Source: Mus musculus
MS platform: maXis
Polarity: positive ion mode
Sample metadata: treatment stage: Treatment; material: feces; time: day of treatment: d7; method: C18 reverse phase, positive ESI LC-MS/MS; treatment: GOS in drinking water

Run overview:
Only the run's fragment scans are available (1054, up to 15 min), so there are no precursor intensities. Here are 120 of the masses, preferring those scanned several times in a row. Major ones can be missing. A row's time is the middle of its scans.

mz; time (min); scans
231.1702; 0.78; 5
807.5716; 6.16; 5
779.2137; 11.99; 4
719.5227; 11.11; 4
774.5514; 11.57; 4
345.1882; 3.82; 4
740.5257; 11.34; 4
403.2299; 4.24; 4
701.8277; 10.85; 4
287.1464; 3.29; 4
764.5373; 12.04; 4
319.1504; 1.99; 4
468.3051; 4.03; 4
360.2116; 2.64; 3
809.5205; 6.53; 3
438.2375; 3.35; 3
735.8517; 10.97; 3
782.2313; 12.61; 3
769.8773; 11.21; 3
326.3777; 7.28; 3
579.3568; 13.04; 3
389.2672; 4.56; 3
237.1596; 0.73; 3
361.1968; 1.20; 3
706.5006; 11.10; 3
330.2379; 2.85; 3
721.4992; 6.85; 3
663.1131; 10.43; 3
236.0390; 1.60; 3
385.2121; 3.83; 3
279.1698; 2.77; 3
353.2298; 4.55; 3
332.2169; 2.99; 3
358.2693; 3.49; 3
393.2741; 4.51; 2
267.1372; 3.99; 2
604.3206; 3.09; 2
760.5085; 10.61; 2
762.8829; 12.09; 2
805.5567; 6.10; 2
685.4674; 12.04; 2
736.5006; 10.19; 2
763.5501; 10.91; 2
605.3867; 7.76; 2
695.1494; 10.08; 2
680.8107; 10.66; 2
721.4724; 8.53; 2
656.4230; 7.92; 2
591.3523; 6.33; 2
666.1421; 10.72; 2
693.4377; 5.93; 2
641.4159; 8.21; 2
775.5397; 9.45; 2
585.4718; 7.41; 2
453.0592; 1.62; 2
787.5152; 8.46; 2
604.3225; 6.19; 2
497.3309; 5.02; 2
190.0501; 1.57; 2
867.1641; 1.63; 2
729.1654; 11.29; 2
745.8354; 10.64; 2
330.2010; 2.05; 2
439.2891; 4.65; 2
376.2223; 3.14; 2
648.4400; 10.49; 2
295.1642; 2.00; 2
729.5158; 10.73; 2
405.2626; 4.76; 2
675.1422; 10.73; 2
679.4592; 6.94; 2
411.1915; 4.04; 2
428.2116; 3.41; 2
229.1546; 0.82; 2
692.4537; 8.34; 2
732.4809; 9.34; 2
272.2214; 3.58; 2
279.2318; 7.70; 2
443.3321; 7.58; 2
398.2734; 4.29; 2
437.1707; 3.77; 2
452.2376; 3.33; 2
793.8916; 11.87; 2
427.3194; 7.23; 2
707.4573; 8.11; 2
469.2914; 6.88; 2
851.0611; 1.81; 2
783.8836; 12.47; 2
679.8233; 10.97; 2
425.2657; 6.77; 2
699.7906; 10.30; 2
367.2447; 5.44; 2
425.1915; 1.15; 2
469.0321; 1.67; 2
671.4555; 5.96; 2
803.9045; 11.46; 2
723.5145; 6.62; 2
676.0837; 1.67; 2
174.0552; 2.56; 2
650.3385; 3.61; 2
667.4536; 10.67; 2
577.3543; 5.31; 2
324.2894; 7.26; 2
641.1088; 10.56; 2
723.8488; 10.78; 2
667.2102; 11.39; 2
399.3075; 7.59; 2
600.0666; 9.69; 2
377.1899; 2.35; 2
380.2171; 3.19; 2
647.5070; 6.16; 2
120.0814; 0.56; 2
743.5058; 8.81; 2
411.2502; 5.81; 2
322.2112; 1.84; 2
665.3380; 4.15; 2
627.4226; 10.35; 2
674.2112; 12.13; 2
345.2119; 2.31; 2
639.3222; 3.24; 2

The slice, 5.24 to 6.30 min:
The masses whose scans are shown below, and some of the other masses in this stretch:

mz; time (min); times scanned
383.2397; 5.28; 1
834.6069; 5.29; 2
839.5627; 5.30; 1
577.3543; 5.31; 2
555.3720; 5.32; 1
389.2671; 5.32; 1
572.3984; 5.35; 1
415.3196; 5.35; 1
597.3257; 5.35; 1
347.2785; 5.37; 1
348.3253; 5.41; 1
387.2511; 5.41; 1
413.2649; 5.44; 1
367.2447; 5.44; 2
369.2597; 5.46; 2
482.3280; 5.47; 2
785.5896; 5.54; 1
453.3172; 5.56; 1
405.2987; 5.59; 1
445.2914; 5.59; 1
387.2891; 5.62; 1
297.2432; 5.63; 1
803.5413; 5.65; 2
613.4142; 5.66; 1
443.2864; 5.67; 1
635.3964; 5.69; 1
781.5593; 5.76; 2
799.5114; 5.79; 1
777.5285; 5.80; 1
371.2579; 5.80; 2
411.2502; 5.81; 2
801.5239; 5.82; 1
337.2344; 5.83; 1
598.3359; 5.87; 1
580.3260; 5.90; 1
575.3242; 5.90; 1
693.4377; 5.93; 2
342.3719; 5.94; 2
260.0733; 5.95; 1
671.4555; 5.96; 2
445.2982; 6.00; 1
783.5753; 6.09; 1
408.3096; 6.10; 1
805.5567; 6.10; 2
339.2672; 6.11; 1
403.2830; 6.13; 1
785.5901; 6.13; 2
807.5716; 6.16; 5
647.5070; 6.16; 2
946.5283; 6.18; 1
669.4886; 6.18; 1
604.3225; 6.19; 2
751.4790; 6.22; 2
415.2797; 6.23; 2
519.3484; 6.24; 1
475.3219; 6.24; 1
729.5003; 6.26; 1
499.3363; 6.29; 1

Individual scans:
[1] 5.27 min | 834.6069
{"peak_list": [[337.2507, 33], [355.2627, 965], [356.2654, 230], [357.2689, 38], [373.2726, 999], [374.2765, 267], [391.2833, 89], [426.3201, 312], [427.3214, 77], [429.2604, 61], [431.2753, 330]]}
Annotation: Composition C48H84NO10+; not identified further. Confidence 0.97. Class: Steroids and steroid derivatives.
Annotated peaks:
- 355.2627 C24H35O2+
- 373.2726 C24H37O3+
- 391.2833 C24H39O4+
- 426.3201 C24H44NO5+
- 429.2604 C26H37O5+

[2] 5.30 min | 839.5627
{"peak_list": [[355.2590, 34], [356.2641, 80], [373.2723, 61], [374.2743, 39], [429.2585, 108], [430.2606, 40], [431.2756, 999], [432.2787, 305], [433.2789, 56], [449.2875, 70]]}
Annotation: Composition C48H80NaO10+; not identified further. Confidence 1.00. Class: Steroids and steroid derivatives.
Annotated peaks:
- 431.2756 C24H40NaO5+
- 433.2789 C22H41O8+

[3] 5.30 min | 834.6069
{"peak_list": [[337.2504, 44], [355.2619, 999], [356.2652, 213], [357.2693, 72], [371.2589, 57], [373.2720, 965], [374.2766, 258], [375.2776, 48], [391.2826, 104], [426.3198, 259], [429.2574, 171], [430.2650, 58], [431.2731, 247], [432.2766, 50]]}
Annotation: Composition C48H84NO10+; not identified further. Confidence 0.97. Class: Steroids and steroid derivatives.
Annotated peaks:
- 337.2504 C24H33O+
- 355.2619 C24H35O2+
- 373.2720 C24H37O3+
- 391.2826 C24H39O4+
- 426.3198 C24H44NO5+
- 429.2574 C33H33+
- 430.2650 C18H40NO10+
- 431.2731 C33H35+

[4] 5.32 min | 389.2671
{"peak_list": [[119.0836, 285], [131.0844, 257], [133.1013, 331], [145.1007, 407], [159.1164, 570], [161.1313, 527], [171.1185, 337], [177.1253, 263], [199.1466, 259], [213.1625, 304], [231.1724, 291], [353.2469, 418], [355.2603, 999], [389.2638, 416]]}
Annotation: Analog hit: 3a,4b,7a-trihydroxy-5b-cholanoic acid | CC(CCC(=O)O)C1CCC2C3C(O)CC4C(O)C(O)CCC4(C)C3CCC12C | [M+H-2H2O]+ | delta +15.9949 | +O. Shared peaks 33, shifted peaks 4. That gives C24H37O4+. Reads as an extra oxygen (hydroxylated or oxidized form). Treat the relationship as a lead only.
Annotated peaks:
- 131.0844 C10H11+
- 133.1013 C10H13+
- 145.1007 C11H13+
- 159.1164 C12H15+
- 161.1313 C12H17+
- 199.1466 C15H19+
- 213.1625 C16H21+
- 353.2469 C24H33O2+
- 389.2638 C24H37O4+ precursor

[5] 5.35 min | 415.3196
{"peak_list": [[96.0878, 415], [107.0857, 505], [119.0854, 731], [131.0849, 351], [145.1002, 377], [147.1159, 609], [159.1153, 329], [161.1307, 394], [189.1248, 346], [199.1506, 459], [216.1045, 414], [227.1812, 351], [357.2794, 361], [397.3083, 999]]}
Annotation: Composition C27H43O3+; not identified further. Confidence 1.00.
Annotated peaks:
- 107.0857 C8H11+
- 119.0854 C9H11+
- 131.0849 C10H11+
- 145.1002 C11H13+
- 147.1159 C11H15+
- 357.2794 C24H37O2+
- 397.3083 C27H41O2+

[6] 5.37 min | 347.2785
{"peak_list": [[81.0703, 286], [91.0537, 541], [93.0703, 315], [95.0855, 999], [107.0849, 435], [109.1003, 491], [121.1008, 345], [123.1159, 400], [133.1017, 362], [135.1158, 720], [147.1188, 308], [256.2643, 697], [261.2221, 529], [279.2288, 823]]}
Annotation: Ion C19H39O5+, likely [M+H]+ of C19H38O5; structure open. Confidence 0.94. Class: Fatty Acyls.
Annotated peaks:
- 81.0703 C6H9+
- 91.0537 C7H7+
- 93.0703 C7H9+
- 95.0855 C7H11+
- 107.0849 C8H11+
- 109.1003 C8H13+
- 121.1008 C9H13+
- 123.1159 C9H15+
- 133.1017 C10H13+
- 135.1158 C10H15+
Ranked candidates for C19H38O5 [M+H]+:
- methyl 9,10,18-trihydroxyoctadecanoate, COC(=O)CCCCCCCC(O)C(O)CCCCCCCCO: 4%
- 9,18-dihydroxy-10-methoxyoctadecanoic acid, COC(CCCCCCCCO)C(O)CCCCCCCC(=O)O: 4%
- 10,18-dihydroxy-9-methoxyoctadecanoic acid, COC(CCCCCCCC(=O)O)C(O)CCCCCCCCO: 4%
- other: 88%

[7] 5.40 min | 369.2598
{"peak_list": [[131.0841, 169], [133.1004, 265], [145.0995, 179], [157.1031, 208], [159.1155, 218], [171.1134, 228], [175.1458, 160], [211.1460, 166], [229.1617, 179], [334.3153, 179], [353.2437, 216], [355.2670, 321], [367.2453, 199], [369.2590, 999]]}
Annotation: Composition C19H38NaO5+; not identified further. Another ion of the same compound would help confirm this.

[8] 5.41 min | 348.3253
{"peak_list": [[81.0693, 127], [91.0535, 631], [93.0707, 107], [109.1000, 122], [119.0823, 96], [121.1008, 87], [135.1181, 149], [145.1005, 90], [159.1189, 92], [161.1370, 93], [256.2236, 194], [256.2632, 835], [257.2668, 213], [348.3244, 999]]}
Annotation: Composition C23H42NO+; not identified further. Confidence 0.92.
Annotated peaks:
- 81.0693 C6H9+
- 91.0535 C7H7+
- 109.1000 C8H13+
- 121.1008 C9H13+
- 145.1005 C11H13+
- 256.2632 C16H34NO+
- 348.3244 C23H42NO+ precursor

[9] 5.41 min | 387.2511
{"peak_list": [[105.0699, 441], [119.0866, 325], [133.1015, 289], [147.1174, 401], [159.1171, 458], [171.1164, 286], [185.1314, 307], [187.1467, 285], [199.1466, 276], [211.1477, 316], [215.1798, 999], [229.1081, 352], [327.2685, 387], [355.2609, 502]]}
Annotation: Composition C24H35O4+; not identified further. Confidence 1.00. Class: Steroids and steroid derivatives.
Annotated peaks:
- 105.0699 C8H9+
- 133.1015 C10H13+
- 147.1174 C11H15+
- 159.1171 C12H15+
- 171.1164 C13H15+
- 185.1314 C14H17+
- 187.1467 C14H19+
- 199.1466 C15H19+
- 211.1477 C16H19+
- 215.1798 C16H23+
Ranked candidates:
- Bufalin, CC12CCC(O)CC1CCC1C2CCC2(C)C(c3ccc(=O)oc3)CCC12O as [M+H]+: 13%
- 3a-7,12-diketo-cholanic-acid, CC(CCC(=O)O)C1CCC2C3C(=O)CC4CC(O)CCC4(C)C3CC(=O)C12C as [M+H-H2O]+: 4%
- other: 83%

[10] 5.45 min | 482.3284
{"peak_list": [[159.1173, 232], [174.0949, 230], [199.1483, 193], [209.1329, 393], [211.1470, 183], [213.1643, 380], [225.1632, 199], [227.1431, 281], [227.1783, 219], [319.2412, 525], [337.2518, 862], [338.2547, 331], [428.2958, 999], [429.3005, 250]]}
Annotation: Tentatively CSCCNC(=O)CCC(C)C1CCC2C3C(O)CC4CC(O)CCC4(C)C3CC(O)C12C (C27H47NO4S, [M+H]+). Confidence 0.51. Class: Steroids and steroid derivatives.
Annotated peaks:
- 159.1173 C12H15+
- 174.0949 C8H16NOS+
- 199.1483 C15H19+
- 209.1329 C16H17+
- 211.1470 C16H19+
- 213.1643 C16H21+
- 225.1632 C17H21+
- 227.1431 C16H19O+
- 227.1783 C17H23+
- 319.2412 C24H31+
- 337.2518 C24H33O+
- 428.2958 C27H42NOS+
Ranked candidates for C27H47NO4S [M+H]+:
- CSCCNC(=O)CCC(C)C1CCC2C3C(O)CC4CC(O)CCC4(C)C3CC(O)C12C: 51%
- CSCCNC(=O)CCC(C)C1CCC2C3C(O)C(O)C4CC(O)CCC4(C)C3CCC12C: 9%
- other: 40%

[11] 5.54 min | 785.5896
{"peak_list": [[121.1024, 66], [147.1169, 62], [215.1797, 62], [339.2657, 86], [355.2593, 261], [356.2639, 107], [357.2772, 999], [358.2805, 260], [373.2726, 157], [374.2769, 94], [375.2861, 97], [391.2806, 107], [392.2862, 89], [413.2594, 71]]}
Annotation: Composition C48H81O8+; not identified further. This scan alone may not settle the call. Confidence 0.96.
Annotated peaks:
- 147.1169 C11H15+
- 215.1797 C16H23+
- 339.2657 C24H35O+
- 357.2772 C24H37O2+
- 373.2726 C24H37O3+

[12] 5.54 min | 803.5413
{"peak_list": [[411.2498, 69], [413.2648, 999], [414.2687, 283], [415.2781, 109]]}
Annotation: Composition C48H76NaO8+; not identified further. Confidence 1.00. Class: Steroids and steroid derivatives.
Annotated peaks:
- 413.2648 C24H38NaO4+

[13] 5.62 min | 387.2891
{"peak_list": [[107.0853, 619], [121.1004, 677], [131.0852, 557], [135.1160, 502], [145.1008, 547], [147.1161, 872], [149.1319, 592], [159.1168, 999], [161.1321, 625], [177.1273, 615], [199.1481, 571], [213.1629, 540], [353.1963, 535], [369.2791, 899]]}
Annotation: Composition C25H39O3+; not identified further. Confidence 1.00. Class: Steroids and steroid derivatives.
Annotated peaks:
- 107.0853 C8H11+
- 121.1004 C9H13+
- 131.0852 C10H11+
- 135.1160 C10H15+
- 145.1008 C11H13+
- 147.1161 C11H15+
- 149.1319 C11H17+
- 159.1168 C12H15+
- 161.1321 C12H17+
- 177.1273 C12H17O+
- 199.1481 C15H19+
- 213.1629 C16H21+
- 369.2791 C25H37O2+

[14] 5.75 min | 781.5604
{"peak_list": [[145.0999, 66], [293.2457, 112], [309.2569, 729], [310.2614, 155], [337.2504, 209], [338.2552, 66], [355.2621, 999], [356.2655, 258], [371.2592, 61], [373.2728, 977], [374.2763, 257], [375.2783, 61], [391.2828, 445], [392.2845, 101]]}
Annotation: Composition C48H77O8+; not identified further. Confidence 1.00. Class: Steroids and steroid derivatives.
Annotated peaks:
- 145.0999 C11H13+
- 293.2457 C19H33O2+
- 309.2569 C23H33+
- 337.2504 C24H33O+
- 355.2621 C24H35O2+
- 373.2728 C24H37O3+
- 391.2828 C24H39O4+

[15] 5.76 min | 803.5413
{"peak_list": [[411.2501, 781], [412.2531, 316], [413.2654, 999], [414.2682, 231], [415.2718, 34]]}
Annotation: Composition C48H76NaO8+; not identified further. Confidence 1.00. Class: Steroids and steroid derivatives.

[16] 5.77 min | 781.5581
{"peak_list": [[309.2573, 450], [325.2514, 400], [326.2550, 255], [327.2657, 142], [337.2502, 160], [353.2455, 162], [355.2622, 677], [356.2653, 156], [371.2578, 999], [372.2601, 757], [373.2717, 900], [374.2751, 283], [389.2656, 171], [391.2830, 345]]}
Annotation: Composition C48H77O8+; not identified further. Confidence 0.95. Class: Steroids and steroid derivatives.
Annotated peaks:
- 309.2573 C23H33+
- 325.2514 C23H33O+
- 327.2657 C23H35O+
- 337.2502 C24H33O+
- 353.2455 C24H33O2+
- 355.2622 C24H35O2+
- 371.2578 C24H35O3+
- 373.2717 C24H37O3+
- 389.2656 C24H37O4+
- 391.2830 C24H39O4+

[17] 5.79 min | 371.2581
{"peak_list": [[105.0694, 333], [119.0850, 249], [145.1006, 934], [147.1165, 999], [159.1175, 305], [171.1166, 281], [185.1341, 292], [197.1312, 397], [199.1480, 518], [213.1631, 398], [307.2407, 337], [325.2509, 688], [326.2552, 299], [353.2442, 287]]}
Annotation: Composition C24H35O3+; not identified further. Confidence 1.00.
Annotated peaks:
- 105.0694 C8H9+
- 119.0850 C9H11+
- 145.1006 C11H13+
- 147.1165 C11H15+
- 171.1166 C13H15+
- 197.1312 C15H17+
- 199.1480 C15H19+
- 213.1631 C16H21+
- 307.2407 C23H31+
- 325.2509 C23H33O+

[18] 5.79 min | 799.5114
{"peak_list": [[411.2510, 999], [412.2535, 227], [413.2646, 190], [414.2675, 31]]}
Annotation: Composition C48H72NaO8+; not identified further. Confidence 1.00. Class: Steroids and steroid derivatives.
Annotated peaks:
- 413.2646 C24H38NaO4+

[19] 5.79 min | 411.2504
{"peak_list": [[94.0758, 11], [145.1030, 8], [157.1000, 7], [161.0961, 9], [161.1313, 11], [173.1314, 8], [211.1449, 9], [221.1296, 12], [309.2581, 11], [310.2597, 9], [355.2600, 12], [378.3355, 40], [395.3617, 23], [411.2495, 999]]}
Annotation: Composition C24H36NaO4+; not identified further. This scan alone may not settle the call.

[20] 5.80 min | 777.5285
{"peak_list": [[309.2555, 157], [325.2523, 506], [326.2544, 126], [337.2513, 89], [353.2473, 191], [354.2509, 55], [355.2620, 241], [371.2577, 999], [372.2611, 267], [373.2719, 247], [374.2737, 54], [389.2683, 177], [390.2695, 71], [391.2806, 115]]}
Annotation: Composition C48H73O8+; not identified further. Confidence 1.00. Class: Steroids and steroid derivatives.
Annotated peaks:
- 309.2555 C23H33+
- 325.2523 C23H33O+
- 337.2513 C24H33O+
- 353.2473 C24H33O2+
- 355.2620 C24H35O2+
- 371.2577 C24H35O3+
- 373.2719 C24H37O3+
- 389.2683 C24H37O4+

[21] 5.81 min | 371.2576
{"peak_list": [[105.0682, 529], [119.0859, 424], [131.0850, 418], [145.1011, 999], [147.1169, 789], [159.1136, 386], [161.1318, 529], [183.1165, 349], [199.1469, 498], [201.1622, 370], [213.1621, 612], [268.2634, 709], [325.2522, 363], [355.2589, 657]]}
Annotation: Composition C24H35O3+; not identified further. Confidence 1.00. Class: Steroids and steroid derivatives.
Annotated peaks:
- 119.0859 C9H11+
- 131.0850 C10H11+
- 145.1011 C11H13+
- 147.1169 C11H15+
- 161.1318 C12H17+
- 183.1165 C14H15+
- 199.1469 C15H19+
- 201.1622 C15H21+
- 213.1621 C16H21+
- 325.2522 C23H33O+
Ranked candidates for C24H36O4 [M+H-H2O]+:
- 3,12-Diketocholanic acid, CC(CCC(=O)O)C1CCC2C3CCC4CC(=O)CCC4(C)C3CC(=O)C12C: 42%
- other: 58%

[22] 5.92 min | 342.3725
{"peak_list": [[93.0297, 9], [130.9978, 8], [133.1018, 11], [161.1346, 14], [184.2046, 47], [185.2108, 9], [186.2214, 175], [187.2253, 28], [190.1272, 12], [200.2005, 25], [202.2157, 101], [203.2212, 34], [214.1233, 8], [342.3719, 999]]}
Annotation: Best ion formula, uncertain: C22H48NO+. This scan alone may not settle the call. Confidence 0.77.
Annotated peaks:
- 184.2046 C12H26N+
- 186.2214 C12H28N+
- 200.2005 C12H26NO+
- 202.2157 C12H28NO+
- 342.3719 C22H48NO+ precursor

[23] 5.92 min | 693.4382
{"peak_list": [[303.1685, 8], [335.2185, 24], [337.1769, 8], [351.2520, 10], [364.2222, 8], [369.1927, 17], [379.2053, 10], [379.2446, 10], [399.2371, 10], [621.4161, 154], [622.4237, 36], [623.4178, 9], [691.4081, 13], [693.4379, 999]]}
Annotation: Best ion formula, uncertain: C33H66NaO13+. Another ion of the same compound would help confirm this. Confidence 0.72.
Annotated peaks:
- 351.2520 C21H35O4+
- 693.4379 C33H66NaO13+ precursor

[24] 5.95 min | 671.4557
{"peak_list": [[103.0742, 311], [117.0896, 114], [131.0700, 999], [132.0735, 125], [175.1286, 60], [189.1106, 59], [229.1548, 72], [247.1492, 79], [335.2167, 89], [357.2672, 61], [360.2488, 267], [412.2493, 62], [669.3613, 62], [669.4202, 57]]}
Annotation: Best ion formula, uncertain: C33H67O13+. This scan alone may not settle the call. Confidence 0.77.
Annotated peaks:
- 103.0742 C5H11O2+
- 131.0700 C6H11O3+
- 189.1106 C9H17O4+
Ranked candidates for C33H66O13 [M+H]+:
- CC(O)COC(C)COC(C)COC(C)COC(C)COC(C)COC(C)COC(C)COC(C)COC(C)COCCC(=O)O: 29%
- other: 71%

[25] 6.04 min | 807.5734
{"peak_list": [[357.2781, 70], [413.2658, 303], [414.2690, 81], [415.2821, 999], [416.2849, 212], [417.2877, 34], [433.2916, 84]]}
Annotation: Composition C48H80NaO8+; not identified further. Confidence 1.00. Class: Steroids and steroid derivatives.
Annotated peaks:
- 357.2781 C24H37O2+

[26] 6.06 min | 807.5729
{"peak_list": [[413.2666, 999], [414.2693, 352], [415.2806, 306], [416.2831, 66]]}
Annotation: Composition C48H80NaO8+; not identified further. Confidence 0.96. Class: Steroids and steroid derivatives.
Annotated peaks:
- 415.2806 C24H40NaO4+
Ranked candidates for C24H40O4 [2M+Na]+:
- ChenoDeoxyCholic acid, CC(CCC(=O)O)C1CCC2C3C(O)CC4CC(O)CCC4(C)C3CCC12C: 12%
- Hyodeoxycholic acid, CC(CCC(=O)O)C1CCC2C3CC(O)C4CC(O)CCC4(C)C3CCC12C: 9%
- CC(CCC(=O)O)C1CCC2C3CCC4CC(O)CCC4(C)C3C(O)CC12C: 7%
- Isodeoxycholic acid, CC(CCC(=O)O)C1CCC2C3C(O)CC4CCCCC4(C)C3CC(O)C12C: 3%
- other: 69%

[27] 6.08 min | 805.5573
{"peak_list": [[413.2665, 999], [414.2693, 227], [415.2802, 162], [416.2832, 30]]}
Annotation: Tentatively CC(CCC(=O)O)C1CCC2C3C(O)CC4CC(OC(=O)CCC(C)C5CCC6C7C(O)CC8CC(O)CCC8(C)C7CC(O)C56C)CCC4(C)C3CCC12C or a related isomer (C48H78O8, [M+Na]+). Another ion of the same compound would help confirm this. Confidence 0.51.
Annotated peaks:
- 415.2802 C24H40NaO4+

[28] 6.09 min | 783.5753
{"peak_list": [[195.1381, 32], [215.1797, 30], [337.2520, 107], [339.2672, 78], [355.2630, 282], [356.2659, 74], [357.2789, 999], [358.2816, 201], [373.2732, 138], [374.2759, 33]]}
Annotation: Elutes with scan 27, and the two masses fit one molecule, C48H78O8, as [M+Na]+ there and [M+H]+ here. Tentatively CC(CCC(=O)O)C1CCC2C3C(O)CC4CC(OC(=O)CCC(C)C5CCC6C7C(O)CC8CC(O)CCC8(C)C7CC(O)C56C)CCC4(C)C3CCC12C or a related isomer (C48H78O8, [M+H]+). Confidence 0.52.
Annotated peaks:
- 337.2520 C24H33O+
- 339.2672 C24H35O+
- 355.2630 C24H35O2+
- 357.2789 C24H37O2+
- 373.2732 C24H37O3+
Ranked candidates for C48H78O8 [M+H]+:
- CC(CCC(=O)O)C1CCC2C3C(O)CC4CC(OC(=O)CCC(C)C5CCC6C7C(O)CC8CC(O)CCC8(C)C7CC(O)C56C)CCC4(C)C3CCC12C: 38%
- CC(CCC(=O)OC1CCC2(C)C(C1)CC(O)C1C2CC(O)C2(C)C(C(C)CCC(=O)O)CCC12)C1CCC2C3CCC4CC(O)CCC4(C)C3CC(O)C12C: 10%
- CC(CCC(=O)OC1CCC2(C)C(C1)CC(O)C1C2CC(O)C2(C)C(C(C)CCC(=O)O)CCC12)C1CCC2C3C(O)CC4CC(O)CCC4(C)C3CCC12C: 7%
- other: 45%

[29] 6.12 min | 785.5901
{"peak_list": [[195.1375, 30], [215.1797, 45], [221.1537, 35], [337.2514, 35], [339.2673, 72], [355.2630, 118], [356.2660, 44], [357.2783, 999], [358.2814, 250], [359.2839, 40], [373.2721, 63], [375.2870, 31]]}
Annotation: Composition C48H81O8+; not identified further. Confidence 1.00. Class: Steroids and steroid derivatives.
Annotated peaks:
- 215.1797 C16H23+
- 339.2673 C24H35O+
- 355.2630 C24H35O2+
- 357.2783 C24H37O2+
- 373.2721 C24H37O3+

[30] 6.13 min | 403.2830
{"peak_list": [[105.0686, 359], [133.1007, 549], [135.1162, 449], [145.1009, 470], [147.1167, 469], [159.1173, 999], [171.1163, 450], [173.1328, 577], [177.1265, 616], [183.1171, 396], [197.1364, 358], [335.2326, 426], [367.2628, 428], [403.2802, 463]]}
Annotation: Composition C25H39O4+; not identified further. Confidence 1.00.
Annotated peaks:
- 105.0686 C8H9+
- 133.1007 C10H13+
- 135.1162 C10H15+
- 145.1009 C11H13+
- 147.1167 C11H15+
- 159.1173 C12H15+
- 171.1163 C13H15+
- 173.1328 C13H17+
- 177.1265 C12H17O+
- 183.1171 C14H15+
- 367.2628 C25H35O2+
- 403.2802 C25H39O4+ precursor

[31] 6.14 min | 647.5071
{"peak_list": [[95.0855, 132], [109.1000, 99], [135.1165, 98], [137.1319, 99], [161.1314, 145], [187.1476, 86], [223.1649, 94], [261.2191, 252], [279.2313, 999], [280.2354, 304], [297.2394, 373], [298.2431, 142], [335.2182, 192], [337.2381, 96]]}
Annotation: Best ion formula, uncertain: C36H71O9+. This scan alone may not settle the call. Confidence 0.76.
Annotated peaks:
- 95.0855 C7H11+
- 109.1000 C8H13+
- 135.1165 C10H15+
- 137.1319 C10H17+
- 161.1314 C12H17+
- 187.1476 C14H19+
- 279.2313 C18H31O2+
- 337.2381 C20H33O4+
Ranked candidates for C36H70O9 [M+H]+:
- O=C(O)CCCCCCCC(O)C(O)CCCCCCCCOC(=O)CCCCCCCC(O)C(O)CCCCCCCCO: 11%
- other: 89%

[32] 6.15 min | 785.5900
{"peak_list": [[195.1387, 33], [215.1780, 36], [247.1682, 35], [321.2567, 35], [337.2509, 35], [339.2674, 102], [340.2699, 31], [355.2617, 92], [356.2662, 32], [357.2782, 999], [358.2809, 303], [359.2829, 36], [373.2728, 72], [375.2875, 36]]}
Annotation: Composition C48H81O8+; not identified further. Confidence 1.00.
Annotated peaks:
- 339.2674 C24H35O+
- 355.2617 C24H35O2+
- 357.2782 C24H37O2+
- 373.2728 C24H37O3+

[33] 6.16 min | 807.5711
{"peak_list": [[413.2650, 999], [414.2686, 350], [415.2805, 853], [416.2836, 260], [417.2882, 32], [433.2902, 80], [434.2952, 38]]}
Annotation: Composition C48H80NaO8+; not identified further. Confidence 1.00.
Annotated peaks:
- 413.2650 C24H38NaO4+
- 415.2805 C24H40NaO4+
- 433.2902 C24H42NaO5+

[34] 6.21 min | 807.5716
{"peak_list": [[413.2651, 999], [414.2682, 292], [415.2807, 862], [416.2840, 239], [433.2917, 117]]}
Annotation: Composition C48H80NaO8+; not identified further. Confidence 0.96. Class: Steroids and steroid derivatives.
Annotated peaks:
- 413.2651 C24H38NaO4+
- 415.2807 C24H40NaO4+

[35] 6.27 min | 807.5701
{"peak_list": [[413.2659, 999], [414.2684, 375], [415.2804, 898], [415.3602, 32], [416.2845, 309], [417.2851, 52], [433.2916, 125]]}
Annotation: Composition C48H80NaO8+; not identified further. Confidence 1.00. Class: Steroids and steroid derivatives.
Annotated peaks:
- 415.2804 C24H40NaO4+

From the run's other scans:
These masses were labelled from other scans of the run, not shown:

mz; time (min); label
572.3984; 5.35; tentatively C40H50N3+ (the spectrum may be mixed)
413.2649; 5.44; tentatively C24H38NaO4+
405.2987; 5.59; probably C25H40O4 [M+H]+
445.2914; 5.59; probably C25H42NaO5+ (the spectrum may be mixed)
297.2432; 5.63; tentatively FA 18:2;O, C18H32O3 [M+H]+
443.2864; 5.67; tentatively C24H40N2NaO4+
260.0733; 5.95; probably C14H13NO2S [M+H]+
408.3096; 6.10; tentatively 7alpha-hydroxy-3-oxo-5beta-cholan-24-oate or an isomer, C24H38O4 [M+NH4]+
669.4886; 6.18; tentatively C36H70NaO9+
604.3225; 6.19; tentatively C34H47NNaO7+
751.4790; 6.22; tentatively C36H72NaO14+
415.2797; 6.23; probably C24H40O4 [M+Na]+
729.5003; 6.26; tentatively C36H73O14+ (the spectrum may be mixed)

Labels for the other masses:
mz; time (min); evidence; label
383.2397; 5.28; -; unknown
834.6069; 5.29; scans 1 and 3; C48H84NO10+
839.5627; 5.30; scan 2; C48H80NaO10+
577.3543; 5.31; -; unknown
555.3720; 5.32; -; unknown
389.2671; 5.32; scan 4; C24H37O4+
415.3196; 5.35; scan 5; C27H43O3+
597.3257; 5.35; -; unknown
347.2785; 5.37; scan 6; probably C19H38O5 [M+H]+
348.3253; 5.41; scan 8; C23H42NO+
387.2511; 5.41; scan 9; C24H35O4+
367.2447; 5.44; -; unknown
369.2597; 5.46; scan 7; probably C19H38NaO5+
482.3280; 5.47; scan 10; tentatively CSCCNC(=O)CCC(C)C1CCC2C3C(O)CC4CC(O)CCC4(C)C3CC(O)C12C, C27H47NO4S [M+H]+
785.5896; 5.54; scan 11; probably C48H81O8+
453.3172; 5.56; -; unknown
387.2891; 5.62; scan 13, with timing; probably [M+H-H2O]+ of the molecule that gives 405.2987 (C25H40O4)
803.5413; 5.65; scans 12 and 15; C48H76NaO8+
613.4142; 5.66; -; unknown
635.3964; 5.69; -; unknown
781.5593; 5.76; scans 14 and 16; C48H77O8+
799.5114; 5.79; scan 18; C48H72NaO8+
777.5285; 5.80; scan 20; C48H73O8+
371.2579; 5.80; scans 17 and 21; C24H35O3+
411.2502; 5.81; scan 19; probably C24H36NaO4+
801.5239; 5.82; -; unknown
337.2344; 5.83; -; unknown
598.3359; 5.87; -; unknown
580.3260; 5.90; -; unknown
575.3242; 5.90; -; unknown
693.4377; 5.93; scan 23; tentatively C33H66NaO13+
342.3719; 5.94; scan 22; tentatively C22H48NO+
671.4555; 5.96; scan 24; tentatively C33H67O13+
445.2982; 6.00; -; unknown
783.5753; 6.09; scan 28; tentatively CC(CCC(=O)O)C1CCC2C3C(O)CC4CC(OC(=O)CCC(C)C5CCC6C7C(O)CC8CC(O)CCC8(C)C7CC(O)C56C)CCC4(C)C3CCC12C or an isomer, C48H78O8 [M+H]+
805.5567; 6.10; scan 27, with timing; probably [M+Na]+ of the molecule that gives 783.5753 (C48H78O8)
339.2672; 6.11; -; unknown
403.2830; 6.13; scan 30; C25H39O4+
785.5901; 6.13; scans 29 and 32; C48H81O8+
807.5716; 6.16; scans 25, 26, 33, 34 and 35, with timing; probably [2M+Na]+ of the molecule that gives 415.2797 (C24H40O4)
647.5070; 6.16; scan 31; tentatively C36H71O9+
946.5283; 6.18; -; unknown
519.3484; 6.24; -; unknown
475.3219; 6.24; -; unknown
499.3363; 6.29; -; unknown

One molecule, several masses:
- At 5.59 min, 2 masses probably come from one molecule, C25H40O4: 405.2987 [M+H]+ and 387.2891 [M+H-H2O]+.
- At 6.09 min, 2 masses probably come from one molecule, tentatively CC(CCC(=O)O)C1CCC2C3C(O)CC4CC(OC(=O)CCC(C)C5CCC6C7C(O)CC8CC(O)CCC8(C)C7CC(O)C56C)CCC4(C)C3CCC12C or an isomer (C48H78O8): 783.5753 [M+H]+ and 805.5567 [M+Na]+.
- At 6.23 min, 2 masses probably come from one molecule, C24H40O4: 415.2797 [M+Na]+ and 807.5716 [2M+Na]+.